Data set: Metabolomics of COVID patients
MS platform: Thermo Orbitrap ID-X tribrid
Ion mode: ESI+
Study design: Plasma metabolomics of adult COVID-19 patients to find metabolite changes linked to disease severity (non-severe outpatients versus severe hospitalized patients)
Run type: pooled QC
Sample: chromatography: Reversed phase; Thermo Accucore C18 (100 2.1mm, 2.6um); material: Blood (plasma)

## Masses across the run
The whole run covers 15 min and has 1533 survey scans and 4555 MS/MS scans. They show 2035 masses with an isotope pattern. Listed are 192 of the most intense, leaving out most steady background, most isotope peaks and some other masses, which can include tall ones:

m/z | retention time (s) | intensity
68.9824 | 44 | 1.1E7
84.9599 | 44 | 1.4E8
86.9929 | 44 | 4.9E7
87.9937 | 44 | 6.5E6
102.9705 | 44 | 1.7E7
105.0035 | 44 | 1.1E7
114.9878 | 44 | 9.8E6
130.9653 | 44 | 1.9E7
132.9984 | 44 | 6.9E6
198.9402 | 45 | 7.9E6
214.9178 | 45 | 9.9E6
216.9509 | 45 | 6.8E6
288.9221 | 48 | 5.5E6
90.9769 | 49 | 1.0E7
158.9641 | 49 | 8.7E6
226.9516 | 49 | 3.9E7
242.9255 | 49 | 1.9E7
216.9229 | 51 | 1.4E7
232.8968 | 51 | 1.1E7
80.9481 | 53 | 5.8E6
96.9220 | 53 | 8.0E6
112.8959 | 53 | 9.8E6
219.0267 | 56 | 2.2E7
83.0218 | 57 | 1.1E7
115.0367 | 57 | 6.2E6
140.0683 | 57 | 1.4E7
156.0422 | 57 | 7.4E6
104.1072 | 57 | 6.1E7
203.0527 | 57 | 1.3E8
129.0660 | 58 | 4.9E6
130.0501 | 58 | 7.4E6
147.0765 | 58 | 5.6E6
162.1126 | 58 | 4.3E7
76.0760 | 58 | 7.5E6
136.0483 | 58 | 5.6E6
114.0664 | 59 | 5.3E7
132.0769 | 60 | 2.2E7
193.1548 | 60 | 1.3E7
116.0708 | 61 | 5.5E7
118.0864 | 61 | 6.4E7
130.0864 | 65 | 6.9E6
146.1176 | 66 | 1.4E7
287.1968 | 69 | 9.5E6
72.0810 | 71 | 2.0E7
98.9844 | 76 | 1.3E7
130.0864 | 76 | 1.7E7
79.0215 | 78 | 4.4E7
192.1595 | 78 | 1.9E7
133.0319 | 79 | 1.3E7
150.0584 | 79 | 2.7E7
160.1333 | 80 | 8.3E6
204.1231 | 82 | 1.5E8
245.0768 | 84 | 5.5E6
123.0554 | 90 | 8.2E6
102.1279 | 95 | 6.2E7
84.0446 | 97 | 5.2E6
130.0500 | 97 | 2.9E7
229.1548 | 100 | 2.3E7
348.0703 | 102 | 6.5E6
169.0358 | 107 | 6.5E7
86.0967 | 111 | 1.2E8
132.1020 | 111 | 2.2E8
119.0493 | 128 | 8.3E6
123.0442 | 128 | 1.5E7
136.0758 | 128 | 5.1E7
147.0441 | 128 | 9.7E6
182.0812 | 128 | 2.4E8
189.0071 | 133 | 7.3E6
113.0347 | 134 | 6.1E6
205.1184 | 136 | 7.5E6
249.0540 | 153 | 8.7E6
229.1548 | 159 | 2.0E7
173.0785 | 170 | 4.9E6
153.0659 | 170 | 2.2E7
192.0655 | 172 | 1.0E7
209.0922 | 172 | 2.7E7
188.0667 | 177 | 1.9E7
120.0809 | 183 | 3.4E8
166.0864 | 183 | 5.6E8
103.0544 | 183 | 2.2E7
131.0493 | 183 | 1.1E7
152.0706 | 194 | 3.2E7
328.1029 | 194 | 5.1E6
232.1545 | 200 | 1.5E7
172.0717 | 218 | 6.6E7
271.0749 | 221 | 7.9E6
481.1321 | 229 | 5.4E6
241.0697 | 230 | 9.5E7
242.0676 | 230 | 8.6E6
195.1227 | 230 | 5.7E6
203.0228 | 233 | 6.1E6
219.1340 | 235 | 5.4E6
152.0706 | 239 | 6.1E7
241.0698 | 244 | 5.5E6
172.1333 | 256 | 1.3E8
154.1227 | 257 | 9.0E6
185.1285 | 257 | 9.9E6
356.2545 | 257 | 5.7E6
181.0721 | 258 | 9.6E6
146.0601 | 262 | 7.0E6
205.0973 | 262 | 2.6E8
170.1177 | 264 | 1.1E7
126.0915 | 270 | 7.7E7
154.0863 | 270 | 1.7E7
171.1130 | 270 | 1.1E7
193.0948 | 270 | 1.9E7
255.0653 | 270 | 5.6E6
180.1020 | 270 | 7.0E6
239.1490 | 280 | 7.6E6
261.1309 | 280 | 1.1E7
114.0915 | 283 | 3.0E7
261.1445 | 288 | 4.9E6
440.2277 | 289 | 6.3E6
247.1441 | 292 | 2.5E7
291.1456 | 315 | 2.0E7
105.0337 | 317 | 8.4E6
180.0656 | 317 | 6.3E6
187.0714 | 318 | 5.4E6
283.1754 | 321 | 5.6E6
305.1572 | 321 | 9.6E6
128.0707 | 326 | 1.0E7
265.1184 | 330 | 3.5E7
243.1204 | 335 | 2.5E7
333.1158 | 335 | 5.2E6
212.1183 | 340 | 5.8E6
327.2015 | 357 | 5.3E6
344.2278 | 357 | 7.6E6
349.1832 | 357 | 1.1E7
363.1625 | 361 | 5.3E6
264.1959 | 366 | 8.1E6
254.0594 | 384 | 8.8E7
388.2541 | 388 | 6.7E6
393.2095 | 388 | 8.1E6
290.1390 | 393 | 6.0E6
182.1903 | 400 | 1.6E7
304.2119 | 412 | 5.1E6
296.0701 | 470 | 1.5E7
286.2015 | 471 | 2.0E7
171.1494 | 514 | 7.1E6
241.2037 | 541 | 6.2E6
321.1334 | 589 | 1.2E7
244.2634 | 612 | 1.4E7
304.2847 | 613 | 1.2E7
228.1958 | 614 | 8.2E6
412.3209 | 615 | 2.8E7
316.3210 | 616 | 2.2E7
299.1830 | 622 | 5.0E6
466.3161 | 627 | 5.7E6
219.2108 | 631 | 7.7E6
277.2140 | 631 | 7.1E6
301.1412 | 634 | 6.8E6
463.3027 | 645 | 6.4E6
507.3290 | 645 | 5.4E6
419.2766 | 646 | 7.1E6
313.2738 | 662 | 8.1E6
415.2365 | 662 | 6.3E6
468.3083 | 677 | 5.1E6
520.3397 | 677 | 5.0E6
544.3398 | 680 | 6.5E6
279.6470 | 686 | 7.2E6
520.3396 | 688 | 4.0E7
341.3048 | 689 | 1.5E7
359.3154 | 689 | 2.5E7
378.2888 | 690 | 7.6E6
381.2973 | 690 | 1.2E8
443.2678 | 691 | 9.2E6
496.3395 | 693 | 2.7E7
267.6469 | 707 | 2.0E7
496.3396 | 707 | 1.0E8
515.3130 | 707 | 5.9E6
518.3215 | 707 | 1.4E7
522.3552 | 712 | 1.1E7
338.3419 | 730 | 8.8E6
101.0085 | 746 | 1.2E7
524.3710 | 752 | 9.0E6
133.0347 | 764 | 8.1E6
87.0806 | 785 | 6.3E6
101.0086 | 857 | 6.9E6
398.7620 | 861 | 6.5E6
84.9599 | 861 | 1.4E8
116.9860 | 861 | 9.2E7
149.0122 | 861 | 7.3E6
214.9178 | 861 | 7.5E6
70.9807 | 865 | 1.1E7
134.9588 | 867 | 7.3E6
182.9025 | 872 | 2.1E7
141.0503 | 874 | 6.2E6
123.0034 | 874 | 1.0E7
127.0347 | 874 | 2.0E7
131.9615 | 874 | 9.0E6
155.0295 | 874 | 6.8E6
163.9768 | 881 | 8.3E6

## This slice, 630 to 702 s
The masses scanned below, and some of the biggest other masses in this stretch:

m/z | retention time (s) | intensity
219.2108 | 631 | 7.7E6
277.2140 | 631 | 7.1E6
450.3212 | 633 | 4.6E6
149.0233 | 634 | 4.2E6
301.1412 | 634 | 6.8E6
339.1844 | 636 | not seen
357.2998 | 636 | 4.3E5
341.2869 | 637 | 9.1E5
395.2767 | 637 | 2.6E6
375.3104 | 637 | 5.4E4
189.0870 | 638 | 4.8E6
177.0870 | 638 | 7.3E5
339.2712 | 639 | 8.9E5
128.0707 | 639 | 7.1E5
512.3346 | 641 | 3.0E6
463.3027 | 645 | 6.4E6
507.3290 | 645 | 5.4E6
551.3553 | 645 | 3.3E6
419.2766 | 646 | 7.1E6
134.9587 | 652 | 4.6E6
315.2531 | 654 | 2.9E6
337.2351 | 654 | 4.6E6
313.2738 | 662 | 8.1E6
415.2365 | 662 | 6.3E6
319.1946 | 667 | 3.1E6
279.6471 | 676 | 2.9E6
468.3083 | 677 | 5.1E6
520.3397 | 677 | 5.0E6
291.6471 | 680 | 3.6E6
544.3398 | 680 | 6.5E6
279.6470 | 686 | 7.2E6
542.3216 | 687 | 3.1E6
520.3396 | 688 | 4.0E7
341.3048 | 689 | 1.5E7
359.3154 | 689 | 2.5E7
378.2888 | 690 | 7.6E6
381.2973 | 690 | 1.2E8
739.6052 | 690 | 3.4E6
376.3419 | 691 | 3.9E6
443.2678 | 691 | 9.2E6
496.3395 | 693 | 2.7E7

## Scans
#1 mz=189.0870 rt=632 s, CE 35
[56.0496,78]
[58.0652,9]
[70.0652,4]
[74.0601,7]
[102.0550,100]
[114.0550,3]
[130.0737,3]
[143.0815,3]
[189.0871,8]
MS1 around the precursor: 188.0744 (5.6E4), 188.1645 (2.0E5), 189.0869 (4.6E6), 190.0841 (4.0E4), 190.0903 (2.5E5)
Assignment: Composition C7H13N2O4+; not identified further. (p = 1.00). Class: Carboxylic acids and derivatives. Possibly formed in the source.
Assigned peaks:
- 189.0871: C7H13N2O4+ precursor
- 102.0550: C4H8NO2+ loss of C3H5NO2
- 74.0601: C3H8NO+
- 58.0652: C3H8N+
- 56.0496: C3H6N+

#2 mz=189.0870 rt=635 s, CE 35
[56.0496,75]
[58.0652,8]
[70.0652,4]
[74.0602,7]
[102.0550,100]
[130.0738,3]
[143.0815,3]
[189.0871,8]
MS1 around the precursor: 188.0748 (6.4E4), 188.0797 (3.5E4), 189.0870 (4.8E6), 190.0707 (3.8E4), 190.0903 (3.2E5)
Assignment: Composition C7H13N2O4+; not identified further. (p = 1.00). Class: Carboxylic acids and derivatives. Possibly formed in the source.
Assigned peaks:
- 189.0871: C7H13N2O4+ precursor
- 102.0550: C4H8NO2+ loss of C3H5NO2
- 74.0602: C3H8NO+
- 58.0652: C3H8N+
- 56.0496: C3H6N+

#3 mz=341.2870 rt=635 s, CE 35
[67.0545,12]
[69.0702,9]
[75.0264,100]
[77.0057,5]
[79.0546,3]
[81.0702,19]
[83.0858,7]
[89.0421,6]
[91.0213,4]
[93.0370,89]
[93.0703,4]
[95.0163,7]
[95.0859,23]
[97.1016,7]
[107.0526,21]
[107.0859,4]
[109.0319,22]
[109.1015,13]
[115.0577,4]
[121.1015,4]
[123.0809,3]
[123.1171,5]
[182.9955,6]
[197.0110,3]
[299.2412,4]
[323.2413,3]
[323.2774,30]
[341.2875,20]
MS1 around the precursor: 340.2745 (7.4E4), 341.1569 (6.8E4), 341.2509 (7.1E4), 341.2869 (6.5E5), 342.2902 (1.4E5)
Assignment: Precursor loses H2O to 323.2774. Tentative formulas, best first: C21H41OS+ 0.73. Under C21H41OS+: fragment formulas: 323.2774 C21H39S+, 123.1171 C9H15+, 121.1015 C9H13+, 115.0577 C6H11S+, 109.1015 C8H13+, 107.0859 C8H11+, 107.0526 C4H11OS+, 97.1016 C7H13+, 95.0859 C7H11+, 93.0370 C3H9OS+, 89.0421 C4H9S+, 83.0858 C6H11+, 81.0702 C6H9+, 77.0057 C2H5OS+, 75.0264 C3H7S+, 69.0702 C5H9+, 67.0545 C5H7+.

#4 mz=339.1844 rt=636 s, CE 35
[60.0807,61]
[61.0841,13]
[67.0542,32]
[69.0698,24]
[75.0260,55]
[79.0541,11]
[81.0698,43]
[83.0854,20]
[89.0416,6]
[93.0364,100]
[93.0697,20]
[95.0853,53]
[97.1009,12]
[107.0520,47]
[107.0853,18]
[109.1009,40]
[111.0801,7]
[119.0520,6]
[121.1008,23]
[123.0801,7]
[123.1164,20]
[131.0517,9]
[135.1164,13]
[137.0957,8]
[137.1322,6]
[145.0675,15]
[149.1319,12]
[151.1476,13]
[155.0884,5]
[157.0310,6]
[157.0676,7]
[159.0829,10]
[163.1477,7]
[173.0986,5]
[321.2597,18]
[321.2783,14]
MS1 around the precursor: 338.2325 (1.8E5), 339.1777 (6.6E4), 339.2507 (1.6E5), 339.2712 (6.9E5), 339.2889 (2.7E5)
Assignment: Fragments with one fitting formula: 137.1322 C10H17+, 137.0957 C9H13O+, 123.0801 C8H11O+, 121.1008 C9H13+, 111.0801 C7H11O+, 109.1009 C8H13+, 107.0853 C8H11+, 97.1009 C7H13+, 95.0853 C7H11+, 93.0697 C7H9+, 83.0854 C6H11+, 81.0698 C6H9+, 79.0541 C6H7+, 69.0698 C5H9+, 67.0542 C5H7+, 60.0807 C3H10N+.

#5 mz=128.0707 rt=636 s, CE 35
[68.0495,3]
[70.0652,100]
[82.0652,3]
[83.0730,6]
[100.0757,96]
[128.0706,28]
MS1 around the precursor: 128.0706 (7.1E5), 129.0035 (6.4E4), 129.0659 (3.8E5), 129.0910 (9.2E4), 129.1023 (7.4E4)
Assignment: Composition C6H10NO2+; not identified further. (p = 0.99).
Structure candidates for C6H9NO2 [M+H]+, most likely first:
- 5,6,7,7a-tetrahydro-3H-pyrrolo[1,2-c][1,3]oxazol-1-one, O=C1OCN2CCCC12, p=0.21
- none of these, p=0.79
Assigned peaks:
- 128.0706: C6H10NO2+ precursor
- 100.0757: C5H10NO+ loss of CO
- 70.0652: C4H8N+ loss of C2H2O2

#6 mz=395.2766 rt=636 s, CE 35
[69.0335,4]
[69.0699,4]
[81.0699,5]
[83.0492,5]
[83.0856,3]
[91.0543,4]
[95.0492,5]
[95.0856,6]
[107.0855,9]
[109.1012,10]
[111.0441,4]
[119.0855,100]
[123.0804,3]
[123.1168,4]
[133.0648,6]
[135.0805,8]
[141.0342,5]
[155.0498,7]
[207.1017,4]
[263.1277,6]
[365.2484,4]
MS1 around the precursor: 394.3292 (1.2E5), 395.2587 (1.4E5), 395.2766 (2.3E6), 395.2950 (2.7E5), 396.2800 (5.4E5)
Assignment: Tentative composition C21H40NaO5+. (p = 0.69).
Assigned peaks:
- 135.0805: C9H11O+
- 133.0648: C9H9O+
- 123.1168: C9H15+
- 119.0855: C9H11+
- 109.1012: C8H13+
- 107.0855: C8H11+
- 95.0856: C7H11+
- 95.0492: C6H7O+
- 91.0543: C7H7+
- 83.0492: C5H7O+
- 81.0699: C6H9+
- 69.0335: C4H5O+

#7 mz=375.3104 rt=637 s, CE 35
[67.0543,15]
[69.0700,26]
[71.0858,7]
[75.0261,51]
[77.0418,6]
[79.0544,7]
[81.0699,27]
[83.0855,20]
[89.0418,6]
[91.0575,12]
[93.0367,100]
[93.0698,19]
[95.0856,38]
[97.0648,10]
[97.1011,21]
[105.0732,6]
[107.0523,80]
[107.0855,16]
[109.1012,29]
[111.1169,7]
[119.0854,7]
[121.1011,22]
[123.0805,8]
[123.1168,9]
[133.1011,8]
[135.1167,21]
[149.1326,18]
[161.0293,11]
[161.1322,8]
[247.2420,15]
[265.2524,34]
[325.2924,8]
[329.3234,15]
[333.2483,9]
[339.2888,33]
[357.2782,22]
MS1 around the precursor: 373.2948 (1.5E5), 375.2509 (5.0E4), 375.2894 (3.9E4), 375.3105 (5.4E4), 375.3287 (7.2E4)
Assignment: Composition C21H43O5+; not identified further. Another ion of the same compound would help confirm this. (p = 0.97) The spectrum may be mixed.
Assigned peaks:
- 339.2888: C21H39O3+ loss of 2 H2O
- 265.2524: C18H33O+
- 247.2420: C18H31+
- 161.1322: C12H17+
- 149.1326: C11H17+
- 135.1167: C10H15+
- 133.1011: C10H13+
- 123.1168: C9H15+
- 123.0805: C8H11O+
- 121.1011: C9H13+
- 119.0854: C9H11+
- 111.1169: C8H15+
- 109.1012: C8H13+
- 107.0855: C8H11+
- 97.1011: C7H13+
- 97.0648: C6H9O+
- 95.0856: C7H11+
- 93.0698: C7H9+
- 83.0855: C6H11+
- 81.0699: C6H9+
- 79.0544: C6H7+
- 71.0858: C5H11+
- 69.0700: C5H9+
- 67.0543: C5H7+

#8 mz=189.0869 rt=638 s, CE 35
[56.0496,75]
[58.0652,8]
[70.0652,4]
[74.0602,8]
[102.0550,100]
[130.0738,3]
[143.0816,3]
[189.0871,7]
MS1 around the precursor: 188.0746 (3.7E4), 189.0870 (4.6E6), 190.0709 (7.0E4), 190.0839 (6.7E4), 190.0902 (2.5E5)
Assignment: Composition C7H13N2O4+; not identified further. (p = 1.00). Class: Carboxylic acids and derivatives. Possibly formed in the source.
Assigned peaks:
- 189.0871: C7H13N2O4+ precursor
- 102.0550: C4H8NO2+ loss of C3H5NO2
- 74.0602: C3H8NO+
- 58.0652: C3H8N+
- 56.0496: C3H6N+

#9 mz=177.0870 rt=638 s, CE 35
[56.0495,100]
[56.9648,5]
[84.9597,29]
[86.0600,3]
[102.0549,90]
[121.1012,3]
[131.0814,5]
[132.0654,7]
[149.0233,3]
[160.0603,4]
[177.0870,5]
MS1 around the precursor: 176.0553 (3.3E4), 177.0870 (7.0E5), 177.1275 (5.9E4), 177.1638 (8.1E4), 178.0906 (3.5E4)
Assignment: Ion C6H13N2O4+, likely [M+H]+ of C6H12N2O4; structure open. (p = 0.95). Class: Carboxylic acids and derivatives.
Structure candidates for C6H12N2O4 [M+H]+, most likely first:
- Ethylenediaminediacetic acid, O=C(O)CNCCNCC(=O)O, p=0.40
- 2-[2-aminoethyl(carboxymethyl)amino]acetic acid, NCCN(CC(=O)O)CC(=O)O, p=0.11
- none of these, p=0.49
Assigned peaks:
- 177.0870: C6H13N2O4+ precursor
- 160.0603: C6H10NO4+ loss of NH3
- 132.0654: C5H10NO3+ loss of CH3NO
- 131.0814: C5H11N2O2+ loss of CH2O2
- 102.0549: C4H8NO2+ loss of C2H5NO2
- 56.0495: C3H6N+

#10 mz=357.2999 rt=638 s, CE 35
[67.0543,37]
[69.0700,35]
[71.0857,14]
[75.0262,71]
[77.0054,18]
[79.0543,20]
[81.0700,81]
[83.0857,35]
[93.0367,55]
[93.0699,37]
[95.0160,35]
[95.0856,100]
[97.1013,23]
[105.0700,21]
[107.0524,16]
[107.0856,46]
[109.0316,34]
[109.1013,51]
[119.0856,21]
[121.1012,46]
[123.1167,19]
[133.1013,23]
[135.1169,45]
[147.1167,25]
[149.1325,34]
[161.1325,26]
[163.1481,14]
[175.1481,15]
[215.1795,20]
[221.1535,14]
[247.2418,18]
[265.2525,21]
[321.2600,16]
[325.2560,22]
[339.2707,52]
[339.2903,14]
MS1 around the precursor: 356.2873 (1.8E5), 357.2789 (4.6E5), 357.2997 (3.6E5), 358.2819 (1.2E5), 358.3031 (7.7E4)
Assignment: Ion C21H41O4+, likely [M+H]+ of C21H40O4; structure open. (p = 0.94) The spectrum may be mixed.
Assigned peaks:
- 339.2903: C21H39O3+ loss of H2O
- 265.2525: C18H33O+ loss of C3H8O3
- 247.2418: C18H31+
- 175.1481: C13H19+
- 163.1481: C12H19+
- 161.1325: C12H17+
- 149.1325: C11H17+
- 147.1167: C11H15+
- 135.1169: C10H15+
- 133.1013: C10H13+
- 123.1167: C9H15+
- 121.1012: C9H13+
- 119.0856: C9H11+
- 109.1013: C8H13+
- 107.0856: C8H11+
- 105.0700: C8H9+
- 97.1013: C7H13+
- 95.0856: C7H11+
- 93.0699: C7H9+
- 83.0857: C6H11+
- 81.0700: C6H9+
- 79.0543: C6H7+
- 71.0857: C5H11+
- 69.0700: C5H9+
- 67.0543: C5H7+

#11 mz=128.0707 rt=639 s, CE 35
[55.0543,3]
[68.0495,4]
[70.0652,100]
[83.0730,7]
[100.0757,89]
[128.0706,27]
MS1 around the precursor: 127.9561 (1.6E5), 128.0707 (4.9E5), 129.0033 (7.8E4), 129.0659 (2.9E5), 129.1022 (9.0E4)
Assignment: Composition C6H10NO2+; not identified further. (p = 0.99).
Structure candidates for C6H9NO2 [M+H]+, most likely first:
- 5,6,7,7a-tetrahydro-3H-pyrrolo[1,2-c][1,3]oxazol-1-one, O=C1OCN2CCCC12, p=0.21
- none of these, p=0.79
Assigned peaks:
- 128.0706: C6H10NO2+ precursor
- 100.0757: C5H10NO+ loss of CO
- 70.0652: C4H8N+ loss of C2H2O2

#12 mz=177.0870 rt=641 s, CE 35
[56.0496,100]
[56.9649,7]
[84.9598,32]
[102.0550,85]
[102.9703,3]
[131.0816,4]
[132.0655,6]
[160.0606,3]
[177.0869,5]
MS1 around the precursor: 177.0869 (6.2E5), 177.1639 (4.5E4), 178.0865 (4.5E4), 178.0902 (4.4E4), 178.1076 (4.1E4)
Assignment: Ion C6H13N2O4+, likely [M+H]+ of C6H12N2O4; structure open. (p = 0.95). Class: Carboxylic acids and derivatives.
Structure candidates for C6H12N2O4 [M+H]+, most likely first:
- Ethylenediaminediacetic acid, O=C(O)CNCCNCC(=O)O, p=0.40
- 2-[2-aminoethyl(carboxymethyl)amino]acetic acid, NCCN(CC(=O)O)CC(=O)O, p=0.11
- none of these, p=0.49
Assigned peaks:
- 177.0869: C6H13N2O4+ precursor
- 132.0655: C5H10NO3+ loss of CH3NO
- 131.0816: C5H11N2O2+ loss of CH2O2
- 102.0550: C4H8NO2+ loss of C2H5NO2
- 56.0496: C3H6N+

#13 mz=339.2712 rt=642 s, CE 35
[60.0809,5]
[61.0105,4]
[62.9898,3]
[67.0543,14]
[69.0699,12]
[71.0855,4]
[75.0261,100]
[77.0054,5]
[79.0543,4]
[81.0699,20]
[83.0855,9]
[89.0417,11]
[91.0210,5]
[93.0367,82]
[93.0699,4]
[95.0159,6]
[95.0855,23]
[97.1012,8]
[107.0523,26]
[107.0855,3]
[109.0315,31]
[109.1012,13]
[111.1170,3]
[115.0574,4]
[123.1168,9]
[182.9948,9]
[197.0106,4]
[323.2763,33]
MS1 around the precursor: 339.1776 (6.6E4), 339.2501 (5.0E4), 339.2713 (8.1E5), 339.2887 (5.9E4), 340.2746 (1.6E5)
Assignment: Tentative formulas, best first: C21H39OS+ 0.68. Under C21H39OS+: fragments: 123.1168 C9H15+, 109.1012 C8H13+, 107.0523 C4H11OS+, 97.1012 C7H13+, 95.0855 C7H11+, 93.0367 C3H9OS+, 91.0210 C3H7OS+, 89.0417 C4H9S+, 83.0855 C6H11+, 81.0699 C6H9+, 77.0054 C2H5OS+, 75.0261 C3H7S+, 71.0855 C5H11+, 69.0699 C5H9+, 67.0543 C5H7+, 61.0105 C2H5S+.

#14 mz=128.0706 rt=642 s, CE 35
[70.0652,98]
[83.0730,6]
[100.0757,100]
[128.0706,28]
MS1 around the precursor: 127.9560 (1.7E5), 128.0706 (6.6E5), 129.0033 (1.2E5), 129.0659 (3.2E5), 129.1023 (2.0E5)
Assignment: Composition C6H10NO2+; not identified further. (p = 0.99).
Structure candidates for C6H9NO2 [M+H]+, most likely first:
- 5,6,7,7a-tetrahydro-3H-pyrrolo[1,2-c][1,3]oxazol-1-one, O=C1OCN2CCCC12, p=0.21
- none of these, p=0.79
Assigned peaks:
- 128.0706: C6H10NO2+ precursor
- 100.0757: C5H10NO+ loss of CO
- 70.0652: C4H8N+ loss of C2H2O2

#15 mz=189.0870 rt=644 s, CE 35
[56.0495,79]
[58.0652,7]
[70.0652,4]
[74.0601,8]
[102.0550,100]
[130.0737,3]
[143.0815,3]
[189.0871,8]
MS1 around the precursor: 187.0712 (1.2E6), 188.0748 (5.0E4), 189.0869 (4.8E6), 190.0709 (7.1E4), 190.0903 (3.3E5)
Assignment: Tentatively 2-[3-(carboxymethyl)imidazolidin-1-yl]acetic acid, O=C(O)CN1CCN(CC(=O)O)C1 (C7H12N2O4, [M+H]+). (p = 0.62). Class: Carboxylic acids and derivatives.
Structure candidates for C7H12N2O4 [M+H]+, most likely first:
- 2-[3-(carboxymethyl)imidazolidin-1-yl]acetic acid, O=C(O)CN1CCN(CC(=O)O)C1, p=0.62
- none of these, p=0.38
Assigned peaks:
- 189.0871: C7H13N2O4+ precursor
- 102.0550: C4H8NO2+ loss of C3H5NO2
- 74.0601: C3H8NO+
- 58.0652: C3H8N+
- 56.0495: C3H6N+

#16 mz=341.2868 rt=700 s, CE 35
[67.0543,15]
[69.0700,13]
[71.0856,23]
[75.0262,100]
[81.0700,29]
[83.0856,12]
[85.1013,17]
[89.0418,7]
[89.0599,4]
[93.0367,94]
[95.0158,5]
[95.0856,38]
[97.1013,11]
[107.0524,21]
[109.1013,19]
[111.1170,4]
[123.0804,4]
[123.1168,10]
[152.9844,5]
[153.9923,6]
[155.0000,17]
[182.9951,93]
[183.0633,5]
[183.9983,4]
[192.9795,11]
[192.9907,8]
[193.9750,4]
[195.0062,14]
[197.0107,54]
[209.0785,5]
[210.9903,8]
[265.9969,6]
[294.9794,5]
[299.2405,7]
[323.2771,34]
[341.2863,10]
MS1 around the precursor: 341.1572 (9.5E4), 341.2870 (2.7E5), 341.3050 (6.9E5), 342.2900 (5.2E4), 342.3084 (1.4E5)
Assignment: Precursor loses H2O to 323.2771. Fragments with one fitting formula: 123.1168 C9H15+, 109.1013 C8H13+, 97.1013 C7H13+, 95.0856 C7H11+, 85.1013 C6H13+, 83.0856 C6H11+, 81.0700 C6H9+, 71.0856 C5H11+, 69.0700 C5H9+, 67.0543 C5H7+. The spectrum may be mixed.

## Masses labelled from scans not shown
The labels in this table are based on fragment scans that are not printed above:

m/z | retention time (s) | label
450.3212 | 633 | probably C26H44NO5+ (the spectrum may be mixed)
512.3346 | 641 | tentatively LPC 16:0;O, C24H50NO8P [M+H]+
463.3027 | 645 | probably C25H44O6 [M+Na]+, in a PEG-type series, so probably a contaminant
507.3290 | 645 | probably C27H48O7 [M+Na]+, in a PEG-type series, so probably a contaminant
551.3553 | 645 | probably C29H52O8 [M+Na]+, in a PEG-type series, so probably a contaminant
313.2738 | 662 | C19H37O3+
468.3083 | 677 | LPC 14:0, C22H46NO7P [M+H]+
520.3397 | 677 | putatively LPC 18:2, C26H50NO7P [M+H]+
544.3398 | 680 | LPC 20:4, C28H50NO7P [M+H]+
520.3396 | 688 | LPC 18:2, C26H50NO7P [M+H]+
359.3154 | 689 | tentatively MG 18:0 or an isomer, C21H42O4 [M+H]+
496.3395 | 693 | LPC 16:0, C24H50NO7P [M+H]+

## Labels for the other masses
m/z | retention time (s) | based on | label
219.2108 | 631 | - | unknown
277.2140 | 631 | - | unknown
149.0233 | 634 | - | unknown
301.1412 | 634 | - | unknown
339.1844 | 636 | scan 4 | unknown
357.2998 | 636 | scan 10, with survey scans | probably an isotope peak of 355.3026, and not the ion that its scan alone suggests
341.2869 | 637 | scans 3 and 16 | unknown
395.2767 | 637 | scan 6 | tentatively C21H40NaO5+
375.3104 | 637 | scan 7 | probably C21H43O5+ (the spectrum may be mixed)
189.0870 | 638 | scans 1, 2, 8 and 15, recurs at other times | tentatively 2-[3-(carboxymethyl)imidazolidin-1-yl]acetic acid, C7H12N2O4 [M+H]+ (perhaps background, or a peak's tail)
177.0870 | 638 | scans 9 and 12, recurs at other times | probably C6H12N2O4 [M+H]+ (perhaps background, or a peak's tail)
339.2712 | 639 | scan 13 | unknown
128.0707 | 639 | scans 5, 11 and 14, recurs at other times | C6H10NO2+ (perhaps background, or a peak's tail)
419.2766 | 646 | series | likely an ethoxylated polymer, one of a series with steps of C2H4O
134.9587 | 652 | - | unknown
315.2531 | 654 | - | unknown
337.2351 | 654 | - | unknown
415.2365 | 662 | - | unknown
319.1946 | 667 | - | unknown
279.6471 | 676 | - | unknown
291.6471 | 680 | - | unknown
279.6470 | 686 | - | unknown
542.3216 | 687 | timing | probably [M+Na]+ of the molecule that gives 520.3396 (LPC 18:2)
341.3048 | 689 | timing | probably [M+H-H2O]+ of the molecule that gives 359.3154 (tentatively MG 18:0 or an isomer)
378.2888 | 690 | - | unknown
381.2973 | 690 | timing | probably [M+Na]+ of the molecule that gives 359.3154 (tentatively MG 18:0 or an isomer)
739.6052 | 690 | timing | probably [2M+Na]+ of the molecule that gives 359.3154 (tentatively MG 18:0 or an isomer)
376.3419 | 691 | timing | probably [M+NH4]+ of the molecule that gives 359.3154 (tentatively MG 18:0 or an isomer)
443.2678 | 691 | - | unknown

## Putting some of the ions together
- At 688 s, 2 masses probably come from one molecule, LPC 18:2 (C26H50NO7P): 520.3396 [M+H]+ and 542.3216 [M+Na]+.
- At 689 s, 5 masses probably come from one molecule, tentatively MG 18:0 or an isomer (C21H42O4): 359.3154 [M+H]+, 381.2973 [M+Na]+, 376.3419 [M+NH4]+, 341.3048 [M+H-H2O]+ and 739.6052 [2M+Na]+.